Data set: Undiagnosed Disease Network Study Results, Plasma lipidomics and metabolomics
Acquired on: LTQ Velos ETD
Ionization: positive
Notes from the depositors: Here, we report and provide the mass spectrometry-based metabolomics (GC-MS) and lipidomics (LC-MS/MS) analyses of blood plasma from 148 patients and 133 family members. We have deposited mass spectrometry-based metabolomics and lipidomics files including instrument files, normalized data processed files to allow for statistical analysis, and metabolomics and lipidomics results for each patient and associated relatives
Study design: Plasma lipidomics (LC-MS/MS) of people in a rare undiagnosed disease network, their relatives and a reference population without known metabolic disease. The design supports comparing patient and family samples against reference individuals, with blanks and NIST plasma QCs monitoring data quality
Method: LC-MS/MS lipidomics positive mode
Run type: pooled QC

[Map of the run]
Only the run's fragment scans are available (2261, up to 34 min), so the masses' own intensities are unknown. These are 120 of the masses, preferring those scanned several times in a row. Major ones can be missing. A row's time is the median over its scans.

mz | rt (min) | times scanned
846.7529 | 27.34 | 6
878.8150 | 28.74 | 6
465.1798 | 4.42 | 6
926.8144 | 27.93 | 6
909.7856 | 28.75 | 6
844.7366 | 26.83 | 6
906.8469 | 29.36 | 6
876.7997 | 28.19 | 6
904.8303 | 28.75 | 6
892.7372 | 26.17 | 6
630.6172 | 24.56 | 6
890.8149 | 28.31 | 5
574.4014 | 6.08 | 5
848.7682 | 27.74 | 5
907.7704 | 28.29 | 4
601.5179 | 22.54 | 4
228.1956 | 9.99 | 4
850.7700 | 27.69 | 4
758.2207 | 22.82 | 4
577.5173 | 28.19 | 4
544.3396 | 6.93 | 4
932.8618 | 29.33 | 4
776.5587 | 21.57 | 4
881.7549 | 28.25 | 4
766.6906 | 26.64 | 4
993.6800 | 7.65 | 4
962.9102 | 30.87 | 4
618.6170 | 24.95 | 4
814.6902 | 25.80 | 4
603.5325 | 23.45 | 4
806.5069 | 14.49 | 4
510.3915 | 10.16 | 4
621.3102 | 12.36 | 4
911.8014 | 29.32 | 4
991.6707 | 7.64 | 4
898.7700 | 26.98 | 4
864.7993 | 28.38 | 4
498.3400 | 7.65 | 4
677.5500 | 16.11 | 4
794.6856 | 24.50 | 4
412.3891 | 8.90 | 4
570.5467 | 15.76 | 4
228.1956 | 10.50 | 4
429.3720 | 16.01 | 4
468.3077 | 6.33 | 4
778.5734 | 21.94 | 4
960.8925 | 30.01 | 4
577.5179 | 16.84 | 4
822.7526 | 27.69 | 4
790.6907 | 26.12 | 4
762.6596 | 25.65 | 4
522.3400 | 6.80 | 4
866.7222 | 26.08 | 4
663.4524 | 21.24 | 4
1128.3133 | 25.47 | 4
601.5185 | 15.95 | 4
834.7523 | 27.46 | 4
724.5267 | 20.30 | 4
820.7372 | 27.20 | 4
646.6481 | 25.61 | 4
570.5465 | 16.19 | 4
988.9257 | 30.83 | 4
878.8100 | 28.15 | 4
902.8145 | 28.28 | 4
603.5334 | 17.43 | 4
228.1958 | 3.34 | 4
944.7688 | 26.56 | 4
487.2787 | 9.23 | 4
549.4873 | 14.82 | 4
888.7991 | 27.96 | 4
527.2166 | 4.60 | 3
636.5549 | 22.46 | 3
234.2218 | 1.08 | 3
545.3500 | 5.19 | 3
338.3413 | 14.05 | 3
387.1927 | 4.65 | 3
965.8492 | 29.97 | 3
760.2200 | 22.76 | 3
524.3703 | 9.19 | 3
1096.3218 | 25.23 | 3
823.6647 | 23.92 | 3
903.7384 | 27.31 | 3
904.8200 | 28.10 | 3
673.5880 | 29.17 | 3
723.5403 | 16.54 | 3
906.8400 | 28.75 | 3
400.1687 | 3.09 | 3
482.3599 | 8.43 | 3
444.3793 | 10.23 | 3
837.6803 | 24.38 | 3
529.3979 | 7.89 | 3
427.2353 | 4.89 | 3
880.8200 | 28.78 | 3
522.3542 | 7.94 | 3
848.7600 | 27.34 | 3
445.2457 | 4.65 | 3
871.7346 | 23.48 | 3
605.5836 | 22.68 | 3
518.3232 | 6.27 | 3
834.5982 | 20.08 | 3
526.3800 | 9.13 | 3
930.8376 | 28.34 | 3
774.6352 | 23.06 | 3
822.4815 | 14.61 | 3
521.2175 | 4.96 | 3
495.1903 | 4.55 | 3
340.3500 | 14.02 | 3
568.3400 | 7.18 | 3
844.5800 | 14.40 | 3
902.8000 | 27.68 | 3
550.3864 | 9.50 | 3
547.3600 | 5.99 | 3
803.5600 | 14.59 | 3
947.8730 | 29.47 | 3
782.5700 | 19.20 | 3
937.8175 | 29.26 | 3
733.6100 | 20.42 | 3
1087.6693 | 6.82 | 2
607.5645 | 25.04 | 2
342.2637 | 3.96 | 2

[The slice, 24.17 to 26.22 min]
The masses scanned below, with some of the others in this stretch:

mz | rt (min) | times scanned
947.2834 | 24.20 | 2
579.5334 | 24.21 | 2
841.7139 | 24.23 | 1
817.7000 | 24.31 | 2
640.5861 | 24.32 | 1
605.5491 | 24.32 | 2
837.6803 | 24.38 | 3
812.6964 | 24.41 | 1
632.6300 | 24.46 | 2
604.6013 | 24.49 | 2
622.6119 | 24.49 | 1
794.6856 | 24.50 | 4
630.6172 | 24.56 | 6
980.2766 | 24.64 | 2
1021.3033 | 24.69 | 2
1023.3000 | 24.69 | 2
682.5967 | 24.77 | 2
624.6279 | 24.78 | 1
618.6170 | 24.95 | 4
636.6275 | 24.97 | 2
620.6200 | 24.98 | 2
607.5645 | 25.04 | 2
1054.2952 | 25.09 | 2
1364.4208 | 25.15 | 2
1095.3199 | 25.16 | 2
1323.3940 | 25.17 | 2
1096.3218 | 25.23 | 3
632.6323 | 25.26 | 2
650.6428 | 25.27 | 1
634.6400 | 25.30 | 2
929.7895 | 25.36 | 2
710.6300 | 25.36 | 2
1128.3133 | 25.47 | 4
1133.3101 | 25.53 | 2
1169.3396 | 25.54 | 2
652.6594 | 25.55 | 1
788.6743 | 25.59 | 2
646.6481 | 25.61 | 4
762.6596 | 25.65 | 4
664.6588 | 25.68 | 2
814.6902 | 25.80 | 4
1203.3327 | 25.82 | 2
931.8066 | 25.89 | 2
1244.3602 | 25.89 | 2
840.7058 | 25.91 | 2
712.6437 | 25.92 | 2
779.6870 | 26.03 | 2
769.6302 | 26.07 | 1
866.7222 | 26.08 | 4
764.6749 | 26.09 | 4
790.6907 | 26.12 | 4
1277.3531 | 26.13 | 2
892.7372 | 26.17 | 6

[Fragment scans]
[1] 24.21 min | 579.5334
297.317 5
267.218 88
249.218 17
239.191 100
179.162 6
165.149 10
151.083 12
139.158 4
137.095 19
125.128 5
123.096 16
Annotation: Ion formula C37H71O4+; adduct and structure open. This scan alone may not settle the call.

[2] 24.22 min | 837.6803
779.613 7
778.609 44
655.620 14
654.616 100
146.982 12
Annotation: Ion C47H95N2NaO6P+, likely [M+Na]+ of C47H95N2O6P; structure open. Likely class: Sphingolipids.
Annotated peaks:
- 146.982 C2H5NaO4P+
- 778.609 C44H86NNaO6P+ loss of C3H9N

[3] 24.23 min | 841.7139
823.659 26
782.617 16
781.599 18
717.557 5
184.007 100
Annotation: Ion C49H98N2O6P+, likely [M+H]+ of C49H97N2O6P; structure open. This scan alone may not settle the call.

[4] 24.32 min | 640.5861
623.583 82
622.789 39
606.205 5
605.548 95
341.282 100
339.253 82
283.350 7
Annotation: Ion formula C39H78NO5+; adduct and structure open.

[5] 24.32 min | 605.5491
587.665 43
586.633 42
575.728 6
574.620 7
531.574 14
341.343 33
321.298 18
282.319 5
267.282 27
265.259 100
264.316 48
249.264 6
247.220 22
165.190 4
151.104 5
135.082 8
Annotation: Ion formula probably C39H73O4+. This scan alone may not settle the call. Much of the strong signal is not assigned to this ion.

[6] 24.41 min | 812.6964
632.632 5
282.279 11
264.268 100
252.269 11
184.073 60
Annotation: Lipid: HexCer 18:1;O2/24:0 (C48H93NO8, [M+H]+). Double-bond positions are not determined.
Annotated peaks:
- 252.269 C17H34N+
- 264.268 C18H34N+
- 282.279 C18H36NO+
- 632.632 C42H82NO2+ loss of C6H12O6

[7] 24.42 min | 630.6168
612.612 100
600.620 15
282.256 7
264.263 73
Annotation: Ion formula probably C42H80NO2+.

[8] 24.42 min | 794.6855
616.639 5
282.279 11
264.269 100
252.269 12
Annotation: Ion C48H92NO7+, likely [M+H-H2O]+ of C48H93NO8; structure open. Likely class: Sphingolipids.
Annotated peaks:
- 252.269 C17H34N+
- 264.269 C18H34N+
- 282.279 C18H36NO+
- 616.639 C42H82NO+ loss of C6H10O6

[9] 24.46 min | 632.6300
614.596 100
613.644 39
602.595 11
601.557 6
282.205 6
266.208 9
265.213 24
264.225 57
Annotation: Ion formula C42H82NO2+; adduct and structure open. This scan alone may not settle the call. Much of the strong signal is not assigned to this ion.

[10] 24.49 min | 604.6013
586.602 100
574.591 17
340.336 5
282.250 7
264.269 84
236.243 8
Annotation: Fragments are those of a ceramide. Mass fits Cer 18:1;O2/22:0, C40H79NO3, as [M+H-H2O]+.
Annotated peaks:
- 264.269 C18H34N+
- 574.591 C39H76NO+ loss of CH2O

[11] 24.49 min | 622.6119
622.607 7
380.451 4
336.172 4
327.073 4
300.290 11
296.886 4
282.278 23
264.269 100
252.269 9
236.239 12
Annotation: Level 3: Cer 18:1;O2/22:0 | C40H79NO3 | [M+H]+. Double-bond positions are not determined.
Annotated peaks:
- 252.269 C17H34N+
- 264.269 C18H34N+
- 282.278 C18H36NO+
- 300.290 C18H38NO2+
- 622.607 C40H80NO3+ (precursor)

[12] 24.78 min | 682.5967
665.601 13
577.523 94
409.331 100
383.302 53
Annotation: Ion formula C41H80NO6+; adduct and structure open.
Annotated peaks:
- 409.331 C25H45O4+
- 577.523 C40H67NO+•

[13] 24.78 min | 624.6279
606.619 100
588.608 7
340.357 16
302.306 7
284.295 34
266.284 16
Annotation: Lipid Cer 40:0;O2 (C40H81NO3, [M+H]+), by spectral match.
Annotated peaks:
- 266.284 C18H36N+
- 284.295 C18H38NO+
- 302.306 C18H40NO2+
- 340.357 C22H46NO+
- 588.608 C40H78NO+ loss of 2 H2O
- 606.619 C40H80NO2+ loss of H2O

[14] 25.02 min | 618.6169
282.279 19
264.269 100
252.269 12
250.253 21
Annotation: Level 3: Cer 18:1;O2/23:0 | C41H81NO3 | [M+H-H2O]+.
Annotated peaks:
- 250.253 C17H32N+
- 252.269 C17H34N+
- 264.269 C18H34N+
- 282.279 C18H36NO+

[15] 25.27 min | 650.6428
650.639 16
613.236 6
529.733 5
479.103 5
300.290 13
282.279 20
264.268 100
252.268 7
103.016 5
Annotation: Lipid: Cer 18:1;O2/24:0 (C42H83NO3, [M+H]+). Double-bond positions are not determined.
Annotated peaks:
- 252.268 C17H34N+
- 264.268 C18H34N+
- 282.279 C18H36NO+
- 300.290 C18H38NO2+
- 650.639 C42H84NO3+ (precursor)

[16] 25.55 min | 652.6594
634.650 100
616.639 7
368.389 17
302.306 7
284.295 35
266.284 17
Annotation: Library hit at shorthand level: Cer 42:0;O2 | C42H85NO3 | [M+H]+.
Annotated peaks:
- 266.284 C18H36N+
- 284.295 C18H38NO+
- 302.306 C18H40NO2+
- 368.389 C24H50NO+
- 616.639 C42H82NO+ loss of 2 H2O
- 634.650 C42H84NO2+ loss of H2O

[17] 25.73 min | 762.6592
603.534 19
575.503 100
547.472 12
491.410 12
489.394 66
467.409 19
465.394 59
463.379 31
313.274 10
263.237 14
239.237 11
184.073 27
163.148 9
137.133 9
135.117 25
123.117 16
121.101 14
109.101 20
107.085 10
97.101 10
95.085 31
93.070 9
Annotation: triacylglycerol; TG 44:3; C47H84O6; [M+NH4]+.
Annotated peaks:
- 93.070 C7H9+
- 95.085 C7H11+
- 97.101 C7H13+
- 107.085 C8H11+
- 109.101 C8H13+
- 121.101 C9H13+
- 123.117 C9H15+
- 135.117 C10H15+
- 137.133 C10H17+
- 163.148 C12H19+
- 239.237 C16H31O+
- 263.237 C18H31O+
- 313.274 C19H37O3+
- 463.379 C29H51O4+
- 465.394 C29H53O4+
- 467.409 C29H55O4+
- 489.394 C31H53O4+
- 491.410 C31H55O4+
- 547.472 C35H63O4+
- 575.503 C37H67O4+ loss of C10H21NO2
- 603.534 C39H71O4+ loss of C8H17NO2

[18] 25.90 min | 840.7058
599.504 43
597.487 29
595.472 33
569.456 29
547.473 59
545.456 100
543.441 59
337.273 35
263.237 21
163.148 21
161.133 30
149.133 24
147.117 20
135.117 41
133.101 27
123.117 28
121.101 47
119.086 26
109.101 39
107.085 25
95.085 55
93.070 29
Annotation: triacylglycerol; TG 50:6; C53H90O6; [M+NH4]+. Only the total of carbons and double bonds is known.
Annotated peaks:
- 93.070 C7H9+
- 95.085 C7H11+
- 107.085 C8H11+
- 109.101 C8H13+
- 119.086 C9H11+
- 121.101 C9H13+
- 123.117 C9H15+
- 133.101 C10H13+
- 135.117 C10H15+
- 147.117 C11H15+
- 149.133 C11H17+
- 161.133 C12H17+
- 163.148 C12H19+
- 263.237 C18H31O+
- 337.273 C21H37O3+
- 543.441 C35H59O4+
- 545.456 C35H61O4+
- 547.473 C35H63O4+
- 569.456 C37H61O4+
- 595.472 C39H63O4+
- 597.487 C39H65O4+
- 599.504 C39H67O4+

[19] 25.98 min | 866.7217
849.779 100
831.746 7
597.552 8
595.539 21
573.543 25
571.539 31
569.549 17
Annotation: Ion formula probably C55H96NO6+. Much of the strong signal is not assigned to this ion.

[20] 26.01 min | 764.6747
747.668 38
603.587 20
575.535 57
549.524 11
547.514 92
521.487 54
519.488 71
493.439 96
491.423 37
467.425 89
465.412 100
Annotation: Ion formula probably C47H90NO6+.

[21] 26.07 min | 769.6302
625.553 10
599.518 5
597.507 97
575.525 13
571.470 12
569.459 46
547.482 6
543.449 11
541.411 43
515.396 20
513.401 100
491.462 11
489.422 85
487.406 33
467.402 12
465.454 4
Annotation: Ion formula probably C47H86NaO6+. This scan alone may not settle the call.

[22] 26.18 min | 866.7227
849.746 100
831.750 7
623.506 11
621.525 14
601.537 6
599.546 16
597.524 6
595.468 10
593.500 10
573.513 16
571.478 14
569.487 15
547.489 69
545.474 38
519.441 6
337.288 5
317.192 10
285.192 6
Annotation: Ion formula C55H96NO6+; adduct and structure open.

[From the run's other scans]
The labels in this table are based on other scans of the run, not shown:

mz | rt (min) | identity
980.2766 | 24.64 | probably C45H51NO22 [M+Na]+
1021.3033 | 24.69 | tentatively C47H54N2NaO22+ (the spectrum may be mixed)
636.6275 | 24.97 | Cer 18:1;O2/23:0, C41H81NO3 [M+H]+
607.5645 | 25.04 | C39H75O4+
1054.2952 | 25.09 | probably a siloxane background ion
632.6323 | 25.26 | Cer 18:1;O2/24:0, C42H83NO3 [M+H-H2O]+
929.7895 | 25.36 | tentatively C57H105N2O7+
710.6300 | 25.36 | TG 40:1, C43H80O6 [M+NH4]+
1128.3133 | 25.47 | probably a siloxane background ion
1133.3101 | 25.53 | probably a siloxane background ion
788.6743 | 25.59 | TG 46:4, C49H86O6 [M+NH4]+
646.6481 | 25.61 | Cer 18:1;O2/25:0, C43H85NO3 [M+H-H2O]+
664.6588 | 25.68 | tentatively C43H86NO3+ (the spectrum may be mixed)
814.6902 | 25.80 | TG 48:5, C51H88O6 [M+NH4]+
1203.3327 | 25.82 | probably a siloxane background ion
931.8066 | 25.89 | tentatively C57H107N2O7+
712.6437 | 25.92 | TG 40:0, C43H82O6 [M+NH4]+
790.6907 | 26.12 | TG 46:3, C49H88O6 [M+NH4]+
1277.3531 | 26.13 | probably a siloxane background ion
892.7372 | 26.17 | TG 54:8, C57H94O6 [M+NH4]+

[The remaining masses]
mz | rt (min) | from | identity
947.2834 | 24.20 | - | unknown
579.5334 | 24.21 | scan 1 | probably C37H71O4+
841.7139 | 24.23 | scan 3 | probably C49H97N2O6P [M+H]+
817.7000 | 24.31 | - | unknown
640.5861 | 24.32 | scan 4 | probably C39H78NO5+
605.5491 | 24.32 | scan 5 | tentatively C39H73O4+ (the spectrum may be mixed)
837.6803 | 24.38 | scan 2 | probably C47H95N2O6P [M+Na]+
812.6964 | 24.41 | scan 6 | HexCer 18:1;O2/24:0, C48H93NO8 [M+H]+
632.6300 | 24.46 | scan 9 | probably C42H82NO2+ (the spectrum may be mixed)
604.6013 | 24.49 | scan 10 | Cer 18:1;O2/22:0, C40H79NO3 [M+H-H2O]+
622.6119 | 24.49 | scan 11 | Cer 18:1;O2/22:0, C40H79NO3 [M+H]+
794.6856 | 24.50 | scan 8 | probably C48H93NO8 [M+H-H2O]+
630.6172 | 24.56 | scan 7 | tentatively C42H80NO2+
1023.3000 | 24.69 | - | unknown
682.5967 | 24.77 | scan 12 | C41H80NO6+
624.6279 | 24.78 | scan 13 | putatively Cer 40:0;O2, C40H81NO3 [M+H]+
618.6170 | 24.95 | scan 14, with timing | probably [M+H-H2O]+ of the molecule that gives 636.6275 (Cer 18:1;O2/23:0)
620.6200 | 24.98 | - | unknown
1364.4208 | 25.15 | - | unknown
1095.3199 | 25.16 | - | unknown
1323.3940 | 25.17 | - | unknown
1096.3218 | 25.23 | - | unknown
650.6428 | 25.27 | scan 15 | Cer 18:1;O2/24:0, C42H83NO3 [M+H]+
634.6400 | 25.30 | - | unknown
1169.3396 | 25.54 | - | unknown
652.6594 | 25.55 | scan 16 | putatively Cer 42:0;O2, C42H85NO3 [M+H]+
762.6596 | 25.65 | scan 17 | TG 44:3, C47H84O6 [M+NH4]+
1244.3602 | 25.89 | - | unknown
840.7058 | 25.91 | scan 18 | TG 50:6, C53H90O6 [M+NH4]+
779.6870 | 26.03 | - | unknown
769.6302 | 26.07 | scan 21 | tentatively C47H86NaO6+
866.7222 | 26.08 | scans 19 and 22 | tentatively C55H96NO6+ (the spectrum may be mixed)
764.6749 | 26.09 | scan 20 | tentatively C47H90NO6+

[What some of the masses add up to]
- At 24.97 min, 2 masses probably come from one molecule, Cer 18:1;O2/23:0 (C41H81NO3): 636.6275 [M+H]+ and 618.6170 [M+H-H2O]+.